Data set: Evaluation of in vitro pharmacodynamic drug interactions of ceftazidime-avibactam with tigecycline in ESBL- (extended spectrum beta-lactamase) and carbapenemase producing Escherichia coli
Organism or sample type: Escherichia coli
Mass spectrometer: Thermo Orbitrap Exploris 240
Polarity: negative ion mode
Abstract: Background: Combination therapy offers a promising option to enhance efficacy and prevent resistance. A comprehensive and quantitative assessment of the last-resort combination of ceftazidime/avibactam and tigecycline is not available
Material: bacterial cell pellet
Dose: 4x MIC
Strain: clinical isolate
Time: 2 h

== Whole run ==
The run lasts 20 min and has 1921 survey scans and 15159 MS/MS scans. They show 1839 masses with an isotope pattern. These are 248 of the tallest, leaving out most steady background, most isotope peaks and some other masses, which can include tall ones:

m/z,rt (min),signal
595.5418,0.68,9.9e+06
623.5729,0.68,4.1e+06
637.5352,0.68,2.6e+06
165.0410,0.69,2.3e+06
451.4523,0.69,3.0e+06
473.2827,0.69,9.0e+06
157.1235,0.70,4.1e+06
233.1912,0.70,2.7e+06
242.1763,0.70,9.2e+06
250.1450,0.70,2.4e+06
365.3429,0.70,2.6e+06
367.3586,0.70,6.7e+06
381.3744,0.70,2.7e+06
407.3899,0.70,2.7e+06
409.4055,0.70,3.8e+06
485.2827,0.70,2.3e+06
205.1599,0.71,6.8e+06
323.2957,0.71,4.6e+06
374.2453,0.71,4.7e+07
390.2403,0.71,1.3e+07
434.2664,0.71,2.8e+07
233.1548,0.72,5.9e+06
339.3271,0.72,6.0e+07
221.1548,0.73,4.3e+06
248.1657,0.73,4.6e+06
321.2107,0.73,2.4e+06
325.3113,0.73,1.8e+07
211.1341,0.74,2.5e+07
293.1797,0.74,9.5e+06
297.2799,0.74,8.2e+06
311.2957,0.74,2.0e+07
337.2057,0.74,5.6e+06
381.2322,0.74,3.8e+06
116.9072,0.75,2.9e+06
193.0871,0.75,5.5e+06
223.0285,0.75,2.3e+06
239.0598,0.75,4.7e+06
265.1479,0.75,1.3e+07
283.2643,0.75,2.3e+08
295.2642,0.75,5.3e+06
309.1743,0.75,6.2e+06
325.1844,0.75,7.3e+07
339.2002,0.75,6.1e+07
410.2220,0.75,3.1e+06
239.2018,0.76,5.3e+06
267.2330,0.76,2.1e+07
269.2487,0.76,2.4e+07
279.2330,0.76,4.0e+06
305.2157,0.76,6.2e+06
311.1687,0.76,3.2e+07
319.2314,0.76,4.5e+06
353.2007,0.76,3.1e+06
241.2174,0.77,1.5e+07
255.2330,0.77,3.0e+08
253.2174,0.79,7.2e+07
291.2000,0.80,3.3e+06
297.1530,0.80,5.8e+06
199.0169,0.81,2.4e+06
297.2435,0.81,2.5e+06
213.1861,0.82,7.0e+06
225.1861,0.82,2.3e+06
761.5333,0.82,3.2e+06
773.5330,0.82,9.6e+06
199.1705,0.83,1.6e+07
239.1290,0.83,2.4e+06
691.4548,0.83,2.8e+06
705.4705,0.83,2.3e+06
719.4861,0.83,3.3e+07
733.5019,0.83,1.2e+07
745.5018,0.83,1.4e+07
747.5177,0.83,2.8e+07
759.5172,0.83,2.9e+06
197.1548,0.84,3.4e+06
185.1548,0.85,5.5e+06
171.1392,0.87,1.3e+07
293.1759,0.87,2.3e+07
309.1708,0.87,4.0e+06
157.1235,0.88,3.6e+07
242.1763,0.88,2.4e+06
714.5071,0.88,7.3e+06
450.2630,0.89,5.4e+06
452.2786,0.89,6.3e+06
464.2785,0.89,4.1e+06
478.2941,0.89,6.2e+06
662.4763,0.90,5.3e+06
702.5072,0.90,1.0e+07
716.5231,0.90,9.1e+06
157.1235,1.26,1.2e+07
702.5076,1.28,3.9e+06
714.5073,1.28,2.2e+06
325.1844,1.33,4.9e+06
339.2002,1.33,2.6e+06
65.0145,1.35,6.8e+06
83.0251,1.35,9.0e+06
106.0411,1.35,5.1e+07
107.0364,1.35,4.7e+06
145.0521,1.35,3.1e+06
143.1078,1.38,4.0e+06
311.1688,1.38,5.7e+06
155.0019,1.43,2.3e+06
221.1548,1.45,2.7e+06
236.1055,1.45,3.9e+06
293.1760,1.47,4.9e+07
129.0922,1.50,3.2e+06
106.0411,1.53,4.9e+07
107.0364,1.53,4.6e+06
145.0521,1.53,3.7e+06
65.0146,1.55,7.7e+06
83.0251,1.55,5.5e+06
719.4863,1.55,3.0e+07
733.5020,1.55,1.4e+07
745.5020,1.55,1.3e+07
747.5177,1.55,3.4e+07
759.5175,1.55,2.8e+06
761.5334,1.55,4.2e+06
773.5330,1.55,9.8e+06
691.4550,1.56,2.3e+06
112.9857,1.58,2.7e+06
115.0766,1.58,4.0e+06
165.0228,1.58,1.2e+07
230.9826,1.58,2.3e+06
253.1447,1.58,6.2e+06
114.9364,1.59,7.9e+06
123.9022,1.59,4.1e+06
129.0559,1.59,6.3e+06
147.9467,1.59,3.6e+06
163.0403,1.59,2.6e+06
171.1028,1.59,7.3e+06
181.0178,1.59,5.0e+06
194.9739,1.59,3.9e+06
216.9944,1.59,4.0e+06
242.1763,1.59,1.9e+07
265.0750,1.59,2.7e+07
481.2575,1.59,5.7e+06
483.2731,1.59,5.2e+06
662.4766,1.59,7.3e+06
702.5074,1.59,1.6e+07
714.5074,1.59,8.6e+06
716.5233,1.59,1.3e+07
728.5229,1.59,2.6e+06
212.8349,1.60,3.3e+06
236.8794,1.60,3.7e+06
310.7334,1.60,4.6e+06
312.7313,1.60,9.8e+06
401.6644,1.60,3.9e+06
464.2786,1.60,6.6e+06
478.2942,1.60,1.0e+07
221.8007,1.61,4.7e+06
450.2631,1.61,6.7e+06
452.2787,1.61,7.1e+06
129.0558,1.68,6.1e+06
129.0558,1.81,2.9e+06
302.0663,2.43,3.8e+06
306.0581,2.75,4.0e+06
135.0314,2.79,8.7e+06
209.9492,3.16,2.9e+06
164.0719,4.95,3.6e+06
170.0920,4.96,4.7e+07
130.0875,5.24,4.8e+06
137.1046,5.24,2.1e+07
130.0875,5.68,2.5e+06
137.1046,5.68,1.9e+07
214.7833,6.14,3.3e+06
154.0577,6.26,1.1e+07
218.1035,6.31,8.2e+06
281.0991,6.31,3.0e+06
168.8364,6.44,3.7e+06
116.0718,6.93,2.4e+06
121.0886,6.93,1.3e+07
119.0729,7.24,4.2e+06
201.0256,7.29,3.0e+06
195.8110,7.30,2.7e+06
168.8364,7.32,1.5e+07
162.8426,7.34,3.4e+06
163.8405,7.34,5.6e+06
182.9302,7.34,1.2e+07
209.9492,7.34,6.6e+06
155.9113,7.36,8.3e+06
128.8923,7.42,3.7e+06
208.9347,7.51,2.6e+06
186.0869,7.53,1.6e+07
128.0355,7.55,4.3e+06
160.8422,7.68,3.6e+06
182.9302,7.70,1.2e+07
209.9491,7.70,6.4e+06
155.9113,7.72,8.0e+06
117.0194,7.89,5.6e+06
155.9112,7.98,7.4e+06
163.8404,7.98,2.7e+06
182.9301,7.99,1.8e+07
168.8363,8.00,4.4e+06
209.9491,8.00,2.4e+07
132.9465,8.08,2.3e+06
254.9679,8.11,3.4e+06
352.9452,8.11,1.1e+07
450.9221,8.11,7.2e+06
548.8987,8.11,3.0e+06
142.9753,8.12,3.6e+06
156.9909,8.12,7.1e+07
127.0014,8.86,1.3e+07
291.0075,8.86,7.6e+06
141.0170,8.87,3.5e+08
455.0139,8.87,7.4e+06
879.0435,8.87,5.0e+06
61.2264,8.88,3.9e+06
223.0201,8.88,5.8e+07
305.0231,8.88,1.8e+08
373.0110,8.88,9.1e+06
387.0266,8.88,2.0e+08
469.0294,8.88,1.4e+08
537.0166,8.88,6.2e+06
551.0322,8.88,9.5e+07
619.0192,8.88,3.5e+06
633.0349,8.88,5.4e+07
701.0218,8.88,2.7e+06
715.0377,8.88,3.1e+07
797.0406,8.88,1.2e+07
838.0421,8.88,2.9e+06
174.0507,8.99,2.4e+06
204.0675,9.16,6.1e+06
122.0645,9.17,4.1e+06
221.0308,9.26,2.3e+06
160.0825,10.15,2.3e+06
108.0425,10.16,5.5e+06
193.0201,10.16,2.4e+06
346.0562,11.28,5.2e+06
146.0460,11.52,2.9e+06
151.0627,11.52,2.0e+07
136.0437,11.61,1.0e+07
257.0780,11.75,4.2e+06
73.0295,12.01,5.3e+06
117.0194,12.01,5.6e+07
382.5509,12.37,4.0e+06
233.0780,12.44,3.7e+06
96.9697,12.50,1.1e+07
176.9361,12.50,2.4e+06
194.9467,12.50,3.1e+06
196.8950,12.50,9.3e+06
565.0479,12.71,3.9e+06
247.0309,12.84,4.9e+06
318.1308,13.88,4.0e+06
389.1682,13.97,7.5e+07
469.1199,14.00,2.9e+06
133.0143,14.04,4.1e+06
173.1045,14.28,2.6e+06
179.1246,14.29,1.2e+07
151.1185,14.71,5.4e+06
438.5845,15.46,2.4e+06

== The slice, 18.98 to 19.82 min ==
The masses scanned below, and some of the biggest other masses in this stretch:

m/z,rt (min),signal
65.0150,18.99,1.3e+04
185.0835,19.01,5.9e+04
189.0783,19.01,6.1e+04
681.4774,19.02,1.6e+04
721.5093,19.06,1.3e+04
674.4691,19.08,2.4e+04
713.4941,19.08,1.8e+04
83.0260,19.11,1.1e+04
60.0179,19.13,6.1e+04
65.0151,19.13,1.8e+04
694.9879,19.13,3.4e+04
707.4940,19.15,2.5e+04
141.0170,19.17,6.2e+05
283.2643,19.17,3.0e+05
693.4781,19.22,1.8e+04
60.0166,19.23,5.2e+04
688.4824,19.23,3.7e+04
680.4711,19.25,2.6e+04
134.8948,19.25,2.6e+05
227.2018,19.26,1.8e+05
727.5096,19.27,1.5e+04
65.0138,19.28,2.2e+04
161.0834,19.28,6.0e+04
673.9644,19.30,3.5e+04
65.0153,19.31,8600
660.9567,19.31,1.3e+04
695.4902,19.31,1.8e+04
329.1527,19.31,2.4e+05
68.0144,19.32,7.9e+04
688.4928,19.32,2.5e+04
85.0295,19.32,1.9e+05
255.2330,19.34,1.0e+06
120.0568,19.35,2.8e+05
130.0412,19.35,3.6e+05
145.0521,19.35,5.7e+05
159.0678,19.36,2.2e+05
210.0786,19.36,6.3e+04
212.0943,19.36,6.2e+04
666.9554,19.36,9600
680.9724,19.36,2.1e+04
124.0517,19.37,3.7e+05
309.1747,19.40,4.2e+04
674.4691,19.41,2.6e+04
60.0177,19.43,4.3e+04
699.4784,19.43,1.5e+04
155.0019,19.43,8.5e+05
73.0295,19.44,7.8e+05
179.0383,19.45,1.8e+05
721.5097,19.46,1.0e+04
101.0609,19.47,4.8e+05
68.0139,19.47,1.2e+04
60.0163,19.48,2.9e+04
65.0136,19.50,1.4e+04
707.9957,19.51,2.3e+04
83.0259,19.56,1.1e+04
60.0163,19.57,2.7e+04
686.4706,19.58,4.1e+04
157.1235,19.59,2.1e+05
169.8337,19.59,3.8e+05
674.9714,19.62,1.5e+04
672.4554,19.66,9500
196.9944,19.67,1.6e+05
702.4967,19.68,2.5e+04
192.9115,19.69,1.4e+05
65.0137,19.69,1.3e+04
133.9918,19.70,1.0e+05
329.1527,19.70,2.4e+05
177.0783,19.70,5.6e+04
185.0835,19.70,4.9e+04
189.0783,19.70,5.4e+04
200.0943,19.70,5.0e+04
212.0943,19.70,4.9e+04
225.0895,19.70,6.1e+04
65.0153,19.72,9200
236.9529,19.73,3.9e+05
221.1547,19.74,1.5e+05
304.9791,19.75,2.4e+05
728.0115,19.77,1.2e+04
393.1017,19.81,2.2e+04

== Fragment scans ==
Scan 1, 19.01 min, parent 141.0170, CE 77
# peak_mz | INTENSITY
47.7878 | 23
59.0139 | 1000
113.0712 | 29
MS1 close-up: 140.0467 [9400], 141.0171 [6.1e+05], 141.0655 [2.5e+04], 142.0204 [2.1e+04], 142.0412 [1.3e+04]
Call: Best ion formula, uncertain: C4H6NaO4-. This ion alone may not settle the call. (p = 0.87).
Annotated peaks:
59.0139 = C2H3O2- (C2H3NaO2 lost)

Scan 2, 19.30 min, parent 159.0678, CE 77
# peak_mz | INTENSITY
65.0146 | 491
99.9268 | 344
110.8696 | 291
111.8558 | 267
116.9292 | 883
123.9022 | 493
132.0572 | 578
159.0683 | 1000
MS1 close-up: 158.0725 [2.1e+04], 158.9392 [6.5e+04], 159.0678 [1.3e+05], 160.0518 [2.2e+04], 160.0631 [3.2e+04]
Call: Best ion formula, uncertain: C8H7N4-. A better scan would help confirm this. Much of the strong signal is not assigned to this ion. The spectrum may be mixed.

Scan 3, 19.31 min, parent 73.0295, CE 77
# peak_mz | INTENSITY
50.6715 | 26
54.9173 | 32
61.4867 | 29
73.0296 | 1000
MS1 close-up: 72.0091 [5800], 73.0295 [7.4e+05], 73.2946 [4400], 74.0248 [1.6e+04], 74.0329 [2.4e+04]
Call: Best ion formula, uncertain: C3H5O2-. A better scan would help confirm this.

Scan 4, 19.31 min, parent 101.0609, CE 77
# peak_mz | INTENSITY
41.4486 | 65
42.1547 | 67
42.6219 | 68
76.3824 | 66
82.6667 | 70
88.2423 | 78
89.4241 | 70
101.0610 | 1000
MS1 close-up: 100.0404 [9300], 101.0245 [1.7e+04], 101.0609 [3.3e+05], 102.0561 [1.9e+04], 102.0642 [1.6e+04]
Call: Composition C5H9O2-; not identified further. A better scan would help confirm this.

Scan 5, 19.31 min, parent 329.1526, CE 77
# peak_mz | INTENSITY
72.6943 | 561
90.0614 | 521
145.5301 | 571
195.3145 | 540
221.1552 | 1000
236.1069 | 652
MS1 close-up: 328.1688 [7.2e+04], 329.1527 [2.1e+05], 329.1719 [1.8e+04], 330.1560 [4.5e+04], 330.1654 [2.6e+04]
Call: C17H26ClO4-; most likely C17H26O4 as [M+Cl]-. No structure assigned. Much of the strong signal is not assigned to this ion.

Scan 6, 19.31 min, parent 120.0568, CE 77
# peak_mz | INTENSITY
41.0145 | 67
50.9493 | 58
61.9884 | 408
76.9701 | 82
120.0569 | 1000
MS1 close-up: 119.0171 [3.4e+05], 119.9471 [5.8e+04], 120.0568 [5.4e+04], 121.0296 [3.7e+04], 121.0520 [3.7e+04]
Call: Composition C6H6N3-; not identified further. A better scan would help confirm this. The spectrum may be mixed.

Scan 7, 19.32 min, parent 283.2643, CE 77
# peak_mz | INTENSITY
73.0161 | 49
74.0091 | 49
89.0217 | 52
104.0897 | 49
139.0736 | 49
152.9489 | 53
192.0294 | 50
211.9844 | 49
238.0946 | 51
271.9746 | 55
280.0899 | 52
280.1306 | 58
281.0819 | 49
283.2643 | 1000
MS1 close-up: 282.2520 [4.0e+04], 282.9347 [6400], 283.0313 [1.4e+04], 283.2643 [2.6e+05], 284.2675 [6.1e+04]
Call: Best ion formula, uncertain: C18H35O2-.

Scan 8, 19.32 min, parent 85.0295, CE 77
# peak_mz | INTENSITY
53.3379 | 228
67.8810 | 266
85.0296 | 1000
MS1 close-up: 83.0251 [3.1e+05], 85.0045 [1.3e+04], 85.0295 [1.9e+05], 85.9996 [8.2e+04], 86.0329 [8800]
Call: Best ion formula, uncertain: C4H5O2-. A better scan would help confirm this.

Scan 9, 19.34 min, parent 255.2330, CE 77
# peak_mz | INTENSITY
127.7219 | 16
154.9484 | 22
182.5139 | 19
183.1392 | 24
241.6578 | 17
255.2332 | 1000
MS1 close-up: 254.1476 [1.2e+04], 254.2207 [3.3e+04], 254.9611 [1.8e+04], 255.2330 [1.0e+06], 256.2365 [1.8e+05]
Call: Composition C16H31O2-; not identified further. A better scan would help confirm this.

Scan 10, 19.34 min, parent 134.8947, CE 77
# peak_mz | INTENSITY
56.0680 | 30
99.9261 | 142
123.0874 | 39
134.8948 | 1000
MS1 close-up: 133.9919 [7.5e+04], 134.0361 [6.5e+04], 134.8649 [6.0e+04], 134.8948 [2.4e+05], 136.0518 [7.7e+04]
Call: Likely inorganic or metal-containing ion. A better scan would help confirm this. (p = 0.78)

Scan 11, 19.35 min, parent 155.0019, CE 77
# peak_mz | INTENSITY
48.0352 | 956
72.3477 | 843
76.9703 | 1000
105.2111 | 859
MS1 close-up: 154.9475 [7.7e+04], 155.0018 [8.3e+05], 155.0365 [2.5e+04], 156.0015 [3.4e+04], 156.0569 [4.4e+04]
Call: Best ion formula, uncertain: C3H7O5S-. This ion alone may not settle the call.

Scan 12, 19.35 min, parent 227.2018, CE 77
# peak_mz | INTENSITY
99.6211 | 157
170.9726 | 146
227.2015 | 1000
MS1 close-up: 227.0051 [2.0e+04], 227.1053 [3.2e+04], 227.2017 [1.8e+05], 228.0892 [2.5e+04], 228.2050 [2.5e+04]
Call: Composition C14H27O2-; not identified further. A better scan would help confirm this.

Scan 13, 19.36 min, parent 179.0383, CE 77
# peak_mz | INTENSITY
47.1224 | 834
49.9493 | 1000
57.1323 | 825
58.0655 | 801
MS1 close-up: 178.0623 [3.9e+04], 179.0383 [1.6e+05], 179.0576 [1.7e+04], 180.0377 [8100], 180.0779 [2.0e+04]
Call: Best ion formula, uncertain: C6H11O4S-. A better scan would help confirm this. Much of the strong signal is not assigned to this ion.

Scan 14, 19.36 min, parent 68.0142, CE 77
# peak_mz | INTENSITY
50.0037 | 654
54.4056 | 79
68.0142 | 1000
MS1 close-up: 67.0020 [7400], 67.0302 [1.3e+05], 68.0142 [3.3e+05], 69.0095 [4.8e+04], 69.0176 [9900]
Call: C3H2NO-; most likely C3H3NO as [M-H]-. No structure assigned. A better scan would help confirm this. (p = 0.84).
Annotated peaks:
68.0142 = C3H2NO- (precursor)
50.0037 = C3N- (H2O lost)

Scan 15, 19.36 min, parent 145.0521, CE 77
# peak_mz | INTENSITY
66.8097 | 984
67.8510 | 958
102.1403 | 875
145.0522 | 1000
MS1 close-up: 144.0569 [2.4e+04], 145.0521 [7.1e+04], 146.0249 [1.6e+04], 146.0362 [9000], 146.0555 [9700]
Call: Composition C7H5N4-; not identified further. A better scan would help confirm this. Much of the strong signal is not assigned to this ion.

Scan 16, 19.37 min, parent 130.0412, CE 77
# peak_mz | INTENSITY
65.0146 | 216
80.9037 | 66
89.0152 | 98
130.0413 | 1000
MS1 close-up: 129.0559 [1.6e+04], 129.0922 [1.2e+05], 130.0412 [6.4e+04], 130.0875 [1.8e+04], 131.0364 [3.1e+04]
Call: C7H4N3-; most likely C7H5N3 as [M-H]-. No structure assigned. (p = 0.89).
Structure candidates for C7H5N3 [M-H]-, most likely first:
2-(1,3-dihydropyrrol-2-ylidene)propanedinitrile, N#CC(C#N)=C1CC=CN1, p=0.08
3-(2-methylpyrazol-3-yl)prop-2-ynenitrile, Cn1nccc1C#CC#N, p=0.05
3-(2-methyl-1H-imidazol-5-yl)prop-2-ynenitrile, Cc1ncc(C#CC#N)[nH]1, p=0.03
none of these, p=0.84
Annotated peaks:
130.0413 = C7H4N3- (precursor)
65.0146 = C3HN2- (C4H3N lost)

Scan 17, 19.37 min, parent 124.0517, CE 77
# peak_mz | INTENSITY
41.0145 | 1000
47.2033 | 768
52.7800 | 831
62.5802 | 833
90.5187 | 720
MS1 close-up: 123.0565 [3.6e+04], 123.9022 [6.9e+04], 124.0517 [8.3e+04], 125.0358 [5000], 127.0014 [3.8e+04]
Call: Composition C5H6N3O-; not identified further. A better scan would help confirm this.

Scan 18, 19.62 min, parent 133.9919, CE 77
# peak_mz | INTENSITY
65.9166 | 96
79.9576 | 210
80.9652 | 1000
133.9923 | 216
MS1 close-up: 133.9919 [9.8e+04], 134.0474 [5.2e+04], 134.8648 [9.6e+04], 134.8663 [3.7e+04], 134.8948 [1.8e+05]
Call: [M-H]- of C3H5NO3S; best candidate, uncertain: 2-cyanoethanesulfonic acid, N#CCCS(=O)(=O)O. (p = 0.55).
Structure candidates for C3H5NO3S [M-H]-, most likely first:
2-cyanoethanesulfonic acid, N#CCCS(=O)(=O)O, p=0.55
propa-1,2-dienylsulfamic acid, C=C=CNS(=O)(=O)O, p=0.04
1-cyanoethyl hydrogen sulfite, CC(C#N)OS(=O)O, p=0.03
none of these, p=0.38
Annotated peaks:
133.9923 = C3H4NO3S- (precursor)
80.9652 = HO3S- (C3H3N lost)

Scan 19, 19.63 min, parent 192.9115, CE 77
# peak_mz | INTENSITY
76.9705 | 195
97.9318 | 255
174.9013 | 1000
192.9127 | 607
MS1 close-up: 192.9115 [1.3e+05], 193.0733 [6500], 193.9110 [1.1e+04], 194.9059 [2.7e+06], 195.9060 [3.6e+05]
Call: Likely inorganic or metal-containing ion. A better scan would help confirm this. (p = 0.78)

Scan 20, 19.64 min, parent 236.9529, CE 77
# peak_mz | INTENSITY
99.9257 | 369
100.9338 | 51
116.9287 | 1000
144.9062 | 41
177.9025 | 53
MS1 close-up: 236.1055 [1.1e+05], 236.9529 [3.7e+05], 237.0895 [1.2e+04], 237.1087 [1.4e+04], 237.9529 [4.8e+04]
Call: Reads as iron adduct ion (FeC5H9O5S-). (p = 0.60)

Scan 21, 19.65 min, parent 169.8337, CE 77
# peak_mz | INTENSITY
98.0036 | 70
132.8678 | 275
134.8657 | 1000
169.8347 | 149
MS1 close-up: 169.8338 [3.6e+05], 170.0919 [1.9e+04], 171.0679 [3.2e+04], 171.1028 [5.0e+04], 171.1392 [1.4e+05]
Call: Likely inorganic or metal-containing ion. A better scan would help confirm this. (p = 0.78)

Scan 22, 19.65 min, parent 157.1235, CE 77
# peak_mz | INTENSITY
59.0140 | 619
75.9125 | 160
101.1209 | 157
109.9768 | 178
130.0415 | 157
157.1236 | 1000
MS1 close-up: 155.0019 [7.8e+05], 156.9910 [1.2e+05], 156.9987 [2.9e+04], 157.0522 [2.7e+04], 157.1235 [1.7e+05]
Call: C9H17O2-; most likely C9H18O2 as [M-H]-. No structure assigned. The spectrum may be mixed.

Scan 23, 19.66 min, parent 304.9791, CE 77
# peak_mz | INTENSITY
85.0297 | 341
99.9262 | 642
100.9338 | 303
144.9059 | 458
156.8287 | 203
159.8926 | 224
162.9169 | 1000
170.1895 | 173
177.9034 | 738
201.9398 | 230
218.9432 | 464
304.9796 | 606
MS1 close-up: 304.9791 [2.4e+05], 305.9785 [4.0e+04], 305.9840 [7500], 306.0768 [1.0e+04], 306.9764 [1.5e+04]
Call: Likely inorganic or metal-containing ion. (p = 0.80)

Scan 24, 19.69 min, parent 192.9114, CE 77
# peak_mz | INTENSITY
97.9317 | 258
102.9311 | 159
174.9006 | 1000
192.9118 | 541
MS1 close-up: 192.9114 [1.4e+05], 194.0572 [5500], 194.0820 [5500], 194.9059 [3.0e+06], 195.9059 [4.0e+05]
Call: Likely inorganic or metal-containing ion. A better scan would help confirm this. (p = 0.78)

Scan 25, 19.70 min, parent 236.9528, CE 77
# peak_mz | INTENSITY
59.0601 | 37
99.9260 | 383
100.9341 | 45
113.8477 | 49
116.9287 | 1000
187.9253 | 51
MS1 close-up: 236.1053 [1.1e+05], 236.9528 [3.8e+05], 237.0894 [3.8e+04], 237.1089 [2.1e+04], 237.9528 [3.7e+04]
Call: Likely inorganic or metal-containing ion. A better scan would help confirm this. (p = 0.78)

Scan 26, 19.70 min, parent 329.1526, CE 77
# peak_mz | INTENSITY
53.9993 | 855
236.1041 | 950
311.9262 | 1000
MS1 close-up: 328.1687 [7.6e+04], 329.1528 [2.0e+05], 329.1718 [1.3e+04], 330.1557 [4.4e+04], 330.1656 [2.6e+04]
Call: Composition C17H26ClO4-; not identified further. This ion alone may not settle the call.

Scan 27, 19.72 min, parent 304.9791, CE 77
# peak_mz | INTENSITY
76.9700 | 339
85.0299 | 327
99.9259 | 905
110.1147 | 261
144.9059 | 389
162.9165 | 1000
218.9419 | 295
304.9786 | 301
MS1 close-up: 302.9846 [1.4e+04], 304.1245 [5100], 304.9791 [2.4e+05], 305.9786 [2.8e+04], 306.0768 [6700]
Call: Likely inorganic or metal-containing ion. (p = 0.80)

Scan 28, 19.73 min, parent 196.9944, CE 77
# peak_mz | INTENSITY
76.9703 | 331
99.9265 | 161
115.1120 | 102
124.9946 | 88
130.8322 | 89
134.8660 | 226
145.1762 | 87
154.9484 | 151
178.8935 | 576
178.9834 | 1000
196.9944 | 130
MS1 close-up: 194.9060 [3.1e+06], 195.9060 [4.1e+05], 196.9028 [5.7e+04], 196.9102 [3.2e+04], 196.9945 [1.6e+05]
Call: Likely inorganic or metal-containing ion. (p = 0.80) The spectrum may be mixed.

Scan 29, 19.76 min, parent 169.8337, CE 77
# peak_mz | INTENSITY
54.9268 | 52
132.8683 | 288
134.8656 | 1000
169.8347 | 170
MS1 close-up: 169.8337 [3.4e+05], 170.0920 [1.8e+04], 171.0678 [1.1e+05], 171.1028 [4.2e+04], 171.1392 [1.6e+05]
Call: Likely inorganic or metal-containing ion. A better scan would help confirm this. (p = 0.78)

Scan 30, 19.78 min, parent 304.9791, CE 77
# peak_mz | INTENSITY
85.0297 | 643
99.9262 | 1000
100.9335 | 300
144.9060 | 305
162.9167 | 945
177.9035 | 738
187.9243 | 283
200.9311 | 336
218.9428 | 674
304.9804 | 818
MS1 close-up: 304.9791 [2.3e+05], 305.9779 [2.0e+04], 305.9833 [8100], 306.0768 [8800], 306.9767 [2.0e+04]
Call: Likely inorganic or metal-containing ion. (p = 0.80)

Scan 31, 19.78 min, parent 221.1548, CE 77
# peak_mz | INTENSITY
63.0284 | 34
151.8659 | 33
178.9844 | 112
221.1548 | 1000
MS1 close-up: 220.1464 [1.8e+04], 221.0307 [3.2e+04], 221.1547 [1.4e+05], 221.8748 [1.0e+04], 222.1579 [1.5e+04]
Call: Best ion formula, uncertain: C14H21O2-. May be an in-source fragment.

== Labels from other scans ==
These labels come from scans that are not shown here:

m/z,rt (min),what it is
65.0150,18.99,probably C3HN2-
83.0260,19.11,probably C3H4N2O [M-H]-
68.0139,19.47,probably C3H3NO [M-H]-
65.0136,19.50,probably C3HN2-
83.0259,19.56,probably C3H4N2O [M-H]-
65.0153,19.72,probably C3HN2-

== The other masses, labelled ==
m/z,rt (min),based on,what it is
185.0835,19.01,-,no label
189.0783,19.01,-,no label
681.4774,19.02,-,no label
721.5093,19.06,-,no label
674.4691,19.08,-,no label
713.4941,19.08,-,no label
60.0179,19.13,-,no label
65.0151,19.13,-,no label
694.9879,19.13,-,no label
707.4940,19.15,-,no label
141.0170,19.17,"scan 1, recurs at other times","tentatively C4H6NaO4- (perhaps background, or a peak's tail)"
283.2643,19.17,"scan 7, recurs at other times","tentatively C18H35O2- (perhaps background, or a peak's tail)"
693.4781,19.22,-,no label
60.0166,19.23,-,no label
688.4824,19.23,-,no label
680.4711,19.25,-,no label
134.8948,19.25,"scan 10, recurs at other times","probably an inorganic or metal-containing ion (perhaps background, or a peak's tail)"
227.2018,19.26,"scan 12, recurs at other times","probably C14H27O2- (perhaps background, or a peak's tail)"
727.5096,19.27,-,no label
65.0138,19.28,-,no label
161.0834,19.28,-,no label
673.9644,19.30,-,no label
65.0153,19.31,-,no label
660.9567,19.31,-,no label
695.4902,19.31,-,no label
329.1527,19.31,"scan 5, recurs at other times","probably C17H26O4 [M+Cl]- (the spectrum may be mixed) (perhaps background, or a peak's tail)"
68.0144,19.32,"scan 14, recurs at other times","probably C3H3NO [M-H]- (perhaps background, or a peak's tail)"
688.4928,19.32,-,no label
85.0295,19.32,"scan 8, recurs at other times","tentatively C4H5O2- (perhaps background, or a peak's tail)"
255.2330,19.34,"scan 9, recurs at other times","probably C16H31O2- (perhaps background, or a peak's tail)"
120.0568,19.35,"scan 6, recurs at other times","probably C6H6N3- (the spectrum may be mixed) (perhaps background, or a peak's tail)"
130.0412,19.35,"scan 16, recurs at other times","probably C7H5N3 [M-H]- (perhaps background, or a peak's tail)"
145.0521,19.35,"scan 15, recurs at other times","probably C7H5N4- (the spectrum may be mixed) (perhaps background, or a peak's tail)"
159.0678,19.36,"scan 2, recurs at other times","tentatively C8H7N4- (the spectrum may be mixed) (perhaps background, or a peak's tail)"
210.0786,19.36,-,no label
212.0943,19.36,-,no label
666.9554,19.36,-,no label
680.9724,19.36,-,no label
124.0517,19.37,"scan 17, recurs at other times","probably C5H6N3O- (perhaps background, or a peak's tail)"
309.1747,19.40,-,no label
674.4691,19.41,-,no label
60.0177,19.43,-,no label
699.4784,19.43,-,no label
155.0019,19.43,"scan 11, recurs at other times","tentatively C3H7O5S- (perhaps background, or a peak's tail)"
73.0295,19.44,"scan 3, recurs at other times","tentatively C3H5O2- (perhaps background, or a peak's tail)"
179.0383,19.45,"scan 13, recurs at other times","tentatively C6H11O4S- (the spectrum may be mixed) (perhaps background, or a peak's tail)"
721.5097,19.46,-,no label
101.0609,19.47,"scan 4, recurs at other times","probably C5H9O2- (perhaps background, or a peak's tail)"
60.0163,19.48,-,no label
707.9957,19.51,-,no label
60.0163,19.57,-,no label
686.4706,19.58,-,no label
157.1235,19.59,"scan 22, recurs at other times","probably C9H18O2 [M-H]- (the spectrum may be mixed) (perhaps background, or a peak's tail)"
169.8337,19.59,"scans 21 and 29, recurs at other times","probably an inorganic or metal-containing ion (perhaps background, or a peak's tail)"
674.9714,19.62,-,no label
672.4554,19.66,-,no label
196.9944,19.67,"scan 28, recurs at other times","probably an inorganic or metal-containing ion (perhaps background, or a peak's tail)"
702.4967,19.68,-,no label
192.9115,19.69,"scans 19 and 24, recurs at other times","probably an inorganic or metal-containing ion (perhaps background, or a peak's tail)"
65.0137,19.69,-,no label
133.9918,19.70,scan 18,"tentatively 2-cyanoethanesulfonic acid, C3H5NO3S [M-H]-"
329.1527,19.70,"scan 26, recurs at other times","probably C17H26ClO4- (perhaps background, or a peak's tail)"
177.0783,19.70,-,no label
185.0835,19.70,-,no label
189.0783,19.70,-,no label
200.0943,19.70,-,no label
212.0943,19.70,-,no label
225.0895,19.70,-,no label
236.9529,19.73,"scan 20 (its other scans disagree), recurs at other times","probably an iron adduct ion (perhaps background, or a peak's tail)"
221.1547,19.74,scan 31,tentatively C14H21O2-
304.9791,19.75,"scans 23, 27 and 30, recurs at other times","probably an inorganic or metal-containing ion (perhaps background, or a peak's tail)"
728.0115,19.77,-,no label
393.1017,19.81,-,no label